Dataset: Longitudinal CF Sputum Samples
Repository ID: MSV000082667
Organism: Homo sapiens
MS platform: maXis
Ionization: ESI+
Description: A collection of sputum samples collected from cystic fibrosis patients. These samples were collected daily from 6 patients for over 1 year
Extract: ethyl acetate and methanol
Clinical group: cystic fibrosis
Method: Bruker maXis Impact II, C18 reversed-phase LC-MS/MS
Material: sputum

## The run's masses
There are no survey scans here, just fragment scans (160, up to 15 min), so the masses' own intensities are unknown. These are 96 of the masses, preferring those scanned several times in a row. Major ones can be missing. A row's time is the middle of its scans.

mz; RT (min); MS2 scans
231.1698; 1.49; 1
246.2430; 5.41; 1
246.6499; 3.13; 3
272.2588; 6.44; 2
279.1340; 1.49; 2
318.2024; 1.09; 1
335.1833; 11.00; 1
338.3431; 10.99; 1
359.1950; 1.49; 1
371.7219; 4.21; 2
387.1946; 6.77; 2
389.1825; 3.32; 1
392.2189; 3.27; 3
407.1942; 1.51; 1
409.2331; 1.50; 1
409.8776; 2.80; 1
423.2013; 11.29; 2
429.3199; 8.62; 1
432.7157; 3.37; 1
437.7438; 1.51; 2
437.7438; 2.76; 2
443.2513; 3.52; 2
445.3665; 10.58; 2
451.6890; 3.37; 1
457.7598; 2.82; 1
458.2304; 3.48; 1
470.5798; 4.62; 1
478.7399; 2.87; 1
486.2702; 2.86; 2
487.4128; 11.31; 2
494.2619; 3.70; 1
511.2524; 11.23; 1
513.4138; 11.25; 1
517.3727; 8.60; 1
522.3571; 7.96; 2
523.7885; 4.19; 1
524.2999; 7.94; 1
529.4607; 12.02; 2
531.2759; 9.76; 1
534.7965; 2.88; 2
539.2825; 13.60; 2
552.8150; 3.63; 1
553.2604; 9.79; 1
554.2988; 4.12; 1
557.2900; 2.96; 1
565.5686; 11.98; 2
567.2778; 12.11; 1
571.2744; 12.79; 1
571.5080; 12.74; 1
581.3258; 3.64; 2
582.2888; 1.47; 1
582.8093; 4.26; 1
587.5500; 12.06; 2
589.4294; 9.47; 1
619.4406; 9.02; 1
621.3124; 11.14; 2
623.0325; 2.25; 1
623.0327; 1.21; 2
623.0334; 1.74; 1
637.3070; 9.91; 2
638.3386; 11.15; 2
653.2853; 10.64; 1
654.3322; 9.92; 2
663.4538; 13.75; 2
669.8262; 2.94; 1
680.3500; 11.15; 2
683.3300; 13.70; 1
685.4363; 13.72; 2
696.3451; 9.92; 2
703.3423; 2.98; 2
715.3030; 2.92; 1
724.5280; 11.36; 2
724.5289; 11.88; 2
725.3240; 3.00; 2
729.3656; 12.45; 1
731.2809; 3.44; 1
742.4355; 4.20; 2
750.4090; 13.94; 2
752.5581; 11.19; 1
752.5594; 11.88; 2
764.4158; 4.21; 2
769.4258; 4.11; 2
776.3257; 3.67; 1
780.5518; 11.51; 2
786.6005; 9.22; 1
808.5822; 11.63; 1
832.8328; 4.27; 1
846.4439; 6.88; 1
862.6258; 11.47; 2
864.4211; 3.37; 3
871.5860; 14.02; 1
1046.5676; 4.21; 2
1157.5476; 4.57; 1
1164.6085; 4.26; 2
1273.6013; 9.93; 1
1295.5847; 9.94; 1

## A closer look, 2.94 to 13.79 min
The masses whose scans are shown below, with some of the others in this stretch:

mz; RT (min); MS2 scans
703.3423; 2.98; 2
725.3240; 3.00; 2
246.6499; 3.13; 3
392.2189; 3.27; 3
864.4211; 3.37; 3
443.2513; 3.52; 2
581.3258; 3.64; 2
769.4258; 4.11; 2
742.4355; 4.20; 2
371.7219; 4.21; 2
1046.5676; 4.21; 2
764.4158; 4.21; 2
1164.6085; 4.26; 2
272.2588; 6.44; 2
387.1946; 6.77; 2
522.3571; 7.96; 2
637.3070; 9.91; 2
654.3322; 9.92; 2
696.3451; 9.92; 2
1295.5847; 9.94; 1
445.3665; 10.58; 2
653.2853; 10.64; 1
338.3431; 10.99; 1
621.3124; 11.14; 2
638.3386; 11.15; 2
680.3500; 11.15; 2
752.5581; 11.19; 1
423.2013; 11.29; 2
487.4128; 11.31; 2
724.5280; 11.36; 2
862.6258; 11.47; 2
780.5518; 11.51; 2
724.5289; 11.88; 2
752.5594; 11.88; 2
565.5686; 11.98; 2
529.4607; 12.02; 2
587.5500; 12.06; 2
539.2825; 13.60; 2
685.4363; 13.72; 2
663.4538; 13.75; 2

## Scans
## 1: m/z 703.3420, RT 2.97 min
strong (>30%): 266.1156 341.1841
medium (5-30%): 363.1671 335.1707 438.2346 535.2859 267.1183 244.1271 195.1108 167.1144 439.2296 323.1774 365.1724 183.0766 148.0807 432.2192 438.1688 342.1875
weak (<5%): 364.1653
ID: No confident match or formula.

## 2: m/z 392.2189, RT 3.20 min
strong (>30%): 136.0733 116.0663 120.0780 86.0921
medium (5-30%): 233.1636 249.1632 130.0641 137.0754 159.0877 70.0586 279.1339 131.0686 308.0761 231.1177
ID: Likely formula C20H29N3O5 ([M+H]+, ion C20H30N3O5+). (p = 0.94). Likely class: Carboxylic acids and derivatives.
Candidates for C20H29N3O5 [M+H]+, with the chance of each:
- Leu-Tyr-Pro, CC(C)CC(N)C(=O)NC(Cc1ccc(O)cc1)C(=O)N1CCCC1C(=O)O: 0.06
- Ile-Tyr-Pro, CCC(C)C(N)C(=O)NC(Cc1ccc(O)cc1)C(=O)N1CCCC1C(=O)O: 0.04
- other: 0.90
Assigned peaks:
- 130.0641 C9H8N+
- 231.1177 C18H15+
- 233.1636 C14H21N2O+
- 249.1632 C19H21+
- 279.1339 C14H19N2O4+

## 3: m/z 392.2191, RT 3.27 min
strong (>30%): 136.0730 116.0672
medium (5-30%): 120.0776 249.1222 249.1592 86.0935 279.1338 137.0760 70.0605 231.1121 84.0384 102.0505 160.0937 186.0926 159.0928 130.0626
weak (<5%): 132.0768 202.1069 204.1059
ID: Tentatively Tyr-Ile-Pro, CCC(C)C(NC(=O)C(N)Cc1ccc(O)cc1)C(=O)N1CCCC1C(=O)O or a related isomer (C20H29N3O5, [M+H]+). (p = 0.52). Likely class: Carboxylic acids and derivatives.
Candidates for C20H29N3O5 [M+H]+, with the chance of each:
- Tyr-Ile-Pro, CCC(C)C(NC(=O)C(N)Cc1ccc(O)cc1)C(=O)N1CCCC1C(=O)O: 0.15
- Leu-Tyr-Pro, CC(C)CC(N)C(=O)NC(Cc1ccc(O)cc1)C(=O)N1CCCC1C(=O)O: 0.12
- Tyr-Leu-Pro, CC(C)CC(NC(=O)C(N)Cc1ccc(O)cc1)C(=O)N1CCCC1C(=O)O: 0.08
- Ile-Tyr-Pro, CCC(C)C(N)C(=O)NC(Cc1ccc(O)cc1)C(=O)N1CCCC1C(=O)O: 0.04
- other: 0.61
Assigned peaks:
- 231.1121 C13H15N2O2+
- 249.1222 C13H17N2O3+
- 249.1592 C14H21N2O2+
- 279.1338 C14H19N2O4+

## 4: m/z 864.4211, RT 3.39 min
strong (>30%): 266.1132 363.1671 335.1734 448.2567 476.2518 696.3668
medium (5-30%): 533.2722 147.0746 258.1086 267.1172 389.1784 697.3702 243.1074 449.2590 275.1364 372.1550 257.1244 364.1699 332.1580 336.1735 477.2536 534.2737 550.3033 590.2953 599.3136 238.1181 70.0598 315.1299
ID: Ion formula probably C37H58N11O13+. (p = 0.58).
Candidates for C37H57N11O13 [M+H]+, with the chance of each:
- CCC(C)C(NC(=O)C1CCCN1C(=O)C1CCCN1C(=O)CNC(=O)C1CCC(=O)N1)C(=O)NCC(=O)NCC(=O)NC(CCC(N)=O)C(=O)NC(CCC(N)=O)C(=O)O (in silico): 0.07
- CC(C)CC(NC(=O)C1CCCN1C(=O)C1CCCN1C(=O)CNC(=O)C1CCC(=O)N1)C(=O)NCC(=O)NCC(=O)NC(CCC(N)=O)C(=O)NC(CCC(N)=O)C(=O)O (in silico): 0.03
- other: 0.90
Assigned peaks:
- 238.1181 C11H16N3O3+

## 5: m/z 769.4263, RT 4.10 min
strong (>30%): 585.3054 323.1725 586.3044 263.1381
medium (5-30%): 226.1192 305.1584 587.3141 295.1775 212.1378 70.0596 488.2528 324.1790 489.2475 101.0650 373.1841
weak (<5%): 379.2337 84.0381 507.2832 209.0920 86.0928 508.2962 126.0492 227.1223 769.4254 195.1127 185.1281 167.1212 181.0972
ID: Likely formula C38H56N8O9 ([M+H]+, ion C38H57N8O9+). (p = 0.78).
Candidates for C38H56N8O9 [M+H]+, with the chance of each:
- CCC(C)C(N)C(=O)NC(C)C(=O)N1CCCC1C(=O)N1CCCC1C(=O)NC(CCC(N)=O)C(=O)N1CCCC1C(=O)NC(Cc1ccccc1)C(=O)O (in silico): 0.14
- other: 0.86
Assigned peaks:
- 209.0920 C10H13N2O3+
- 212.1378 C10H18N3O2+
- 263.1381 C14H19N2O3+
- 769.4254 C38H57N8O9+ precursor

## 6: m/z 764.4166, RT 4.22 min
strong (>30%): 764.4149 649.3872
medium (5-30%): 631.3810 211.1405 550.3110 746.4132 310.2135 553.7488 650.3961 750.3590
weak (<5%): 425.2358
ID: Likely formula C34H59N7O11 ([M+Na]+, ion C34H59N7NaO11+). Another ion of the same compound would help confirm this. (p = 0.89)

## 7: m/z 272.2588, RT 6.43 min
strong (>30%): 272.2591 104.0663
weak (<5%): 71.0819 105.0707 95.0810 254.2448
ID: Ion formula probably C16H34NO2+. A better scan would help confirm this.

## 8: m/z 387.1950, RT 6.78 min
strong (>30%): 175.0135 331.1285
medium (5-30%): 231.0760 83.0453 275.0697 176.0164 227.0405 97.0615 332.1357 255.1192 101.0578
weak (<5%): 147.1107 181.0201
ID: Ion formula probably C19H32O6P+. (p = 0.66).
Candidates for C19H31O6P [M+H]+, with the chance of each:
- CC(C)(C)c1ccc(OP2(=O)OCC(CO)(CO)CO2)c(C(C)(C)C)c1 (in silico): 0.18
- other: 0.82
Assigned peaks:
- 175.0135 C6H8O4P+
- 231.0760 C10H16O4P+
- 275.0697 C11H16O6P+
- 331.1285 C15H24O6P+ (loss of C4H8)

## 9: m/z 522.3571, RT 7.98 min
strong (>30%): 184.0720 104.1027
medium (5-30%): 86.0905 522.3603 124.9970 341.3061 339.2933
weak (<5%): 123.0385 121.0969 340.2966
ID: The ion is C26H53NO7P+. (p = 0.98). Likely class: Glycerophospholipids. A better scan would help confirm this.
Assigned peaks:
- 184.0720 C5H15NO4P+
- 341.3061 C21H41O3+
- 522.3603 C26H53NO7P+ precursor

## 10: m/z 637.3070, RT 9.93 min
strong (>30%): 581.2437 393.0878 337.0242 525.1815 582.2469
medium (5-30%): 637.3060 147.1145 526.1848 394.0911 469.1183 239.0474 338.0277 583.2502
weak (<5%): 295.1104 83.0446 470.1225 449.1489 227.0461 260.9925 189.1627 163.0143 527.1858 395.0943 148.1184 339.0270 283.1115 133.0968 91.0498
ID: Ion formula probably C33H51O8P2+. (p = 0.58).
Candidates for C33H50O8P2 [M+H]+, with the chance of each:
- CC(C)(C)c1ccc(OP2(=O)OCC3(CO2)COP(=O)(Oc2ccc(C(C)(C)C)cc2C(C)(C)C)OC3)c(C(C)(C)C)c1: 0.47
- other: 0.53
Assigned peaks:
- 393.0878 C15H23O8P2+
- 469.1183 C21H27O8P2+
- 525.1815 C25H35O8P2+
- 581.2437 C29H43O8P2+ (loss of C4H8)
- 637.3060 C33H51O8P2+ precursor

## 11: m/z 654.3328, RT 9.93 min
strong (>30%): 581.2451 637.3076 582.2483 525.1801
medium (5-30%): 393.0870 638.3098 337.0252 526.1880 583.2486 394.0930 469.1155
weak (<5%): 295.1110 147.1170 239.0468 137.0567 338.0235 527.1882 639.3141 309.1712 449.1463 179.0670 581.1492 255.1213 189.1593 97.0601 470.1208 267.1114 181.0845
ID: Ranked ion formulas (unconfirmed): C42H44N3O4+ 0.11; C30H56NO10S2+ 0.09. Losses from the precursor: NH3 to 637.3076.

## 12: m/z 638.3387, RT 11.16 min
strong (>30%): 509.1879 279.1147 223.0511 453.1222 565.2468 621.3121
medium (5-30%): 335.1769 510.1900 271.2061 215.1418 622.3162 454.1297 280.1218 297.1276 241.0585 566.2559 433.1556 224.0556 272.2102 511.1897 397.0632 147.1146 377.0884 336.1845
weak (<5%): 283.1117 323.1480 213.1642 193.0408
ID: [M+NH4]+ of C33H50O7P2; best candidate, uncertain: CC(C)(C)c1ccc(OP2OCC3(CO2)COP(=O)(Oc2ccc(C(C)(C)C)cc2C(C)(C)C)OC3)c(C(C)(C)C)c1. (p = 0.53).
Candidates for C33H50O7P2 [M+NH4]+, with the chance of each:
- CC(C)(C)c1ccc(OP2OCC3(CO2)COP(=O)(Oc2ccc(C(C)(C)C)cc2C(C)(C)C)OC3)c(C(C)(C)C)c1: 0.53
- other: 0.47
Assigned peaks:
- 213.1642 C16H21+
- 215.1418 C15H19O+
- 223.0511 C11H12O3P+
- 271.2061 C19H27O+
- 283.1117 C21H15O+
- 297.1276 C22H17O+
- 377.0884 C15H23O7P2+
- 453.1222 C21H27O7P2+
- 509.1879 C25H35O7P2+
- 565.2468 C29H43O7P2+ (loss of C4H11N)
- 621.3121 C33H51O7P2+ (loss of NH3)

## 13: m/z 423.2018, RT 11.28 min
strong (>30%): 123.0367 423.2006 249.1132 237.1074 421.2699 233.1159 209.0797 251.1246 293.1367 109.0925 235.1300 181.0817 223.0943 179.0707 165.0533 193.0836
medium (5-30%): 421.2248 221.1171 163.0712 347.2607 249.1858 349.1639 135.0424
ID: Ion formula probably C22H31O8+. A better scan would help confirm this.

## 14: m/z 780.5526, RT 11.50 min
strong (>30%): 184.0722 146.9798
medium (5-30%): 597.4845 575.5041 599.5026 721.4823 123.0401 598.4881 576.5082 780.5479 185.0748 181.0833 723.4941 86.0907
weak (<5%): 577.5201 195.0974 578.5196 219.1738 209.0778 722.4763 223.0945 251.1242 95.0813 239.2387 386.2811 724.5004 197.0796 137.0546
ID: Ion formula probably C42H80NNaO8P+. (p = 0.62). Likely class: Glycerophospholipids.
Assigned peaks:
- 123.0401 C5H8NaO2+
- 181.0833 C8H14NaO3+
- 195.0974 C9H16NaO3+
- 219.1738 C15H23O+
- 721.4823 C39H71NaO8P+ (loss of C3H9N)
- 723.4941 C39H73NaO8P+ (loss of C3H7N)
- 780.5479 C42H80NNaO8P+ precursor

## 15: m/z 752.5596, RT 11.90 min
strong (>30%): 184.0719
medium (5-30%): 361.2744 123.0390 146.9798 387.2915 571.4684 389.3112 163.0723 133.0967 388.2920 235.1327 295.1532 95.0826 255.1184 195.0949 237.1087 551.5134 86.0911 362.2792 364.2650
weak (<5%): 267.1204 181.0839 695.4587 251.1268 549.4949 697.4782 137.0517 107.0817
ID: Ion formula probably C43H79NO7P+.
Assigned peaks:
- 181.0839 C10H13O3+
- 184.0719 C5H15NO4P+
- 235.1327 C14H19O3+
- 251.1268 C14H19O4+
- 255.1184 C20H15+
- 361.2744 C23H37O3+
- 549.4949 C32H70O4P+
- 551.5134 C39H67O+
- 571.4684 C37H63O4+

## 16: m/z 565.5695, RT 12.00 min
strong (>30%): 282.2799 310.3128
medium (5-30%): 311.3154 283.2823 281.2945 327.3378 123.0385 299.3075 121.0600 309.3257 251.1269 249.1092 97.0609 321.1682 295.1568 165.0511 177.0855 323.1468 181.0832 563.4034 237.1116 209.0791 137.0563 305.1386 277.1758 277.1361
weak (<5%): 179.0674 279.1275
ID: Ion formula probably C36H73N2O2+. A better scan would help confirm this.

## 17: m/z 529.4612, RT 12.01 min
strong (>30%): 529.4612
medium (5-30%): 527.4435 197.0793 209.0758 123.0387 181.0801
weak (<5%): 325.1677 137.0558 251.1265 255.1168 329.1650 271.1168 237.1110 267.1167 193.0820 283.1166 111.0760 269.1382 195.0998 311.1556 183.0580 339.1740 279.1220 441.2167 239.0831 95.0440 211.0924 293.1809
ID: Ion formula probably C33H62NaO3+. Another ion of the same compound would help confirm this.

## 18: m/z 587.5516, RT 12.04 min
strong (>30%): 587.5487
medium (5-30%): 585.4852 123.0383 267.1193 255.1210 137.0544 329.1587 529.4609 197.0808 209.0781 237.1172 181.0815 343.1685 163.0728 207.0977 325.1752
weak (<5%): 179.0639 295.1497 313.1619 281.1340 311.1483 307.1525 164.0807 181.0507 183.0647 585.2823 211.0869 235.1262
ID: Ion formula probably C36H72N2NaO2+. Another ion of the same compound would help confirm this.

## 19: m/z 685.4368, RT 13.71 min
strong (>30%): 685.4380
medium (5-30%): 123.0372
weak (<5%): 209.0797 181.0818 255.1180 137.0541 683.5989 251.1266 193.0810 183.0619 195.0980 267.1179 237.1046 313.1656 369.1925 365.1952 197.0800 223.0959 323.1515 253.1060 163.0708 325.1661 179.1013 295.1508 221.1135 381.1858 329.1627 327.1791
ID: Ion formula probably C42H63NaO4P+. Another ion of the same compound would help confirm this.

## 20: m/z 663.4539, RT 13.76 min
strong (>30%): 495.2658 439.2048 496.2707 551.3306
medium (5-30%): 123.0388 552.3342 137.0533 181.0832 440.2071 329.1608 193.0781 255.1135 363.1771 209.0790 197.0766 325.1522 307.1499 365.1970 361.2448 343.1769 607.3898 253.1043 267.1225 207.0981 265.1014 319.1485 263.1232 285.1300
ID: Likely formula C42H63O4P ([M+H]+, ion C42H64O4P+). (p = 0.77). Likely class: Organic phosphoric acids and derivatives.
Candidates for C42H63O4P [M+H]+, with the chance of each:
- Tris(2,4-di-tert-butylphenyl)phosphate, CC(C)(C)c1ccc(OP(=O)(Oc2ccc(C(C)(C)C)cc2C(C)(C)C)Oc2ccc(C(C)(C)C)cc2C(C)(C)C)c(C(C)(C)C)c1: 0.37
- tris(2,6-ditert-butylphenyl) phosphate, CC(C)(C)c1cccc(C(C)(C)C)c1OP(=O)(Oc1c(C(C)(C)C)cccc1C(C)(C)C)Oc1c(C(C)(C)C)cccc1C(C)(C)C: 0.09
- tris(2,5-ditert-butylphenyl) phosphate, CC(C)(C)c1ccc(C(C)(C)C)c(OP(=O)(Oc2cc(C(C)(C)C)ccc2C(C)(C)C)Oc2cc(C(C)(C)C)ccc2C(C)(C)C)c1: 0.06
- tris(2,3-ditert-butylphenyl) phosphate, CC(C)(C)c1cccc(OP(=O)(Oc2cccc(C(C)(C)C)c2C(C)(C)C)Oc2cccc(C(C)(C)C)c2C(C)(C)C)c1C(C)(C)C: 0.04
- other: 0.44
Assigned peaks:
- 255.1135 C13H20O3P+
- 265.1014 C21H13+
- 307.1499 C24H19+
- 319.1485 C25H19+
- 439.2048 C26H32O4P+
- 495.2658 C30H40O4P+
- 551.3306 C34H48O4P+
- 607.3898 C38H56O4P+ (loss of C4H8)

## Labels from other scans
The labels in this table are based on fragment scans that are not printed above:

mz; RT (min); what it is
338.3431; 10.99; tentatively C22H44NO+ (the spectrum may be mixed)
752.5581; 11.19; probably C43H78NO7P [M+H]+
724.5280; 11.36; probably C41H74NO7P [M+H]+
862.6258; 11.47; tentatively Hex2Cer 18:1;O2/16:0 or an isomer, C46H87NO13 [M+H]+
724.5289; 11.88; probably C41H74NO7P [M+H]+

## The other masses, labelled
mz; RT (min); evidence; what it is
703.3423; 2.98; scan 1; unknown
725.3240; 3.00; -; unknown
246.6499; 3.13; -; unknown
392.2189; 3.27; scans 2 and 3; tentatively Tyr-Ile-Pro or an isomer, C20H29N3O5 [M+H]+
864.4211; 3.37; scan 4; tentatively C37H58N11O13+
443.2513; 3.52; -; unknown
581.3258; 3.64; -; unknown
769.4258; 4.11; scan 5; probably C38H56N8O9 [M+H]+
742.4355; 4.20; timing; probably [M+H]+ of the molecule that gives 764.4158 (C34H59N7O11)
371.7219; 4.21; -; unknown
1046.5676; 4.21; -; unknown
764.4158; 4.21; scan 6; probably C34H59N7O11 [M+Na]+
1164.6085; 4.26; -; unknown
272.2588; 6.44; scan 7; tentatively C16H34NO2+
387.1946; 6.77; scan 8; tentatively C19H32O6P+
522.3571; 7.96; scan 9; probably C26H53NO7P+
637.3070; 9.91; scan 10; tentatively C33H51O8P2+
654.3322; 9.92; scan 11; unknown
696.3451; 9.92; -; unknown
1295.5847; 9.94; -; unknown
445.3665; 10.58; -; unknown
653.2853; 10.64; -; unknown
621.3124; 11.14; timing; probably [M+H]+ of the molecule that gives 638.3386 (C33H50O7P2), usually a lab contaminant
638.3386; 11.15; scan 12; tentatively CC(C)(C)c1ccc(OP2OCC3(CO2)COP(=O)(Oc2ccc(C(C)(C)C)cc2C(C)(C)C)OC3)c(C(C)(C)C)c1, C33H50O7P2 [M+NH4]+, usually a lab contaminant
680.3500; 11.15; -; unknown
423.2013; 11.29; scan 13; tentatively C22H31O8+
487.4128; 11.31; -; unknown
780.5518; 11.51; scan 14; tentatively C42H80NNaO8P+
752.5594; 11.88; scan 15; tentatively C43H79NO7P+
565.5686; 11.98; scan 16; tentatively C36H73N2O2+
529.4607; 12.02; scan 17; tentatively C33H62NaO3+
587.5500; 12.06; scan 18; tentatively C36H72N2NaO2+
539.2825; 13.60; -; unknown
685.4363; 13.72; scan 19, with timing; probably [M+Na]+ of the molecule that gives 663.4538 (C42H63O4P)
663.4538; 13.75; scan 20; probably C42H63O4P [M+H]+

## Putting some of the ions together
- At 4.21 min, 2 masses probably come from one molecule, C34H59N7O11: 764.4158 [M+Na]+ and 742.4355 [M+H]+.
- At 11.15 min, 2 masses probably come from one molecule, tentatively CC(C)(C)c1ccc(OP2OCC3(CO2)COP(=O)(Oc2ccc(C(C)(C)C)cc2C(C)(C)C)OC3)c(C(C)(C)C)c1 (C33H50O7P2), usually a lab contaminant: 638.3386 [M+NH4]+ and 621.3124 [M+H]+.
- At 13.75 min, 2 masses probably come from one molecule, C42H63O4P: 663.4538 [M+H]+ and 685.4363 [M+Na]+.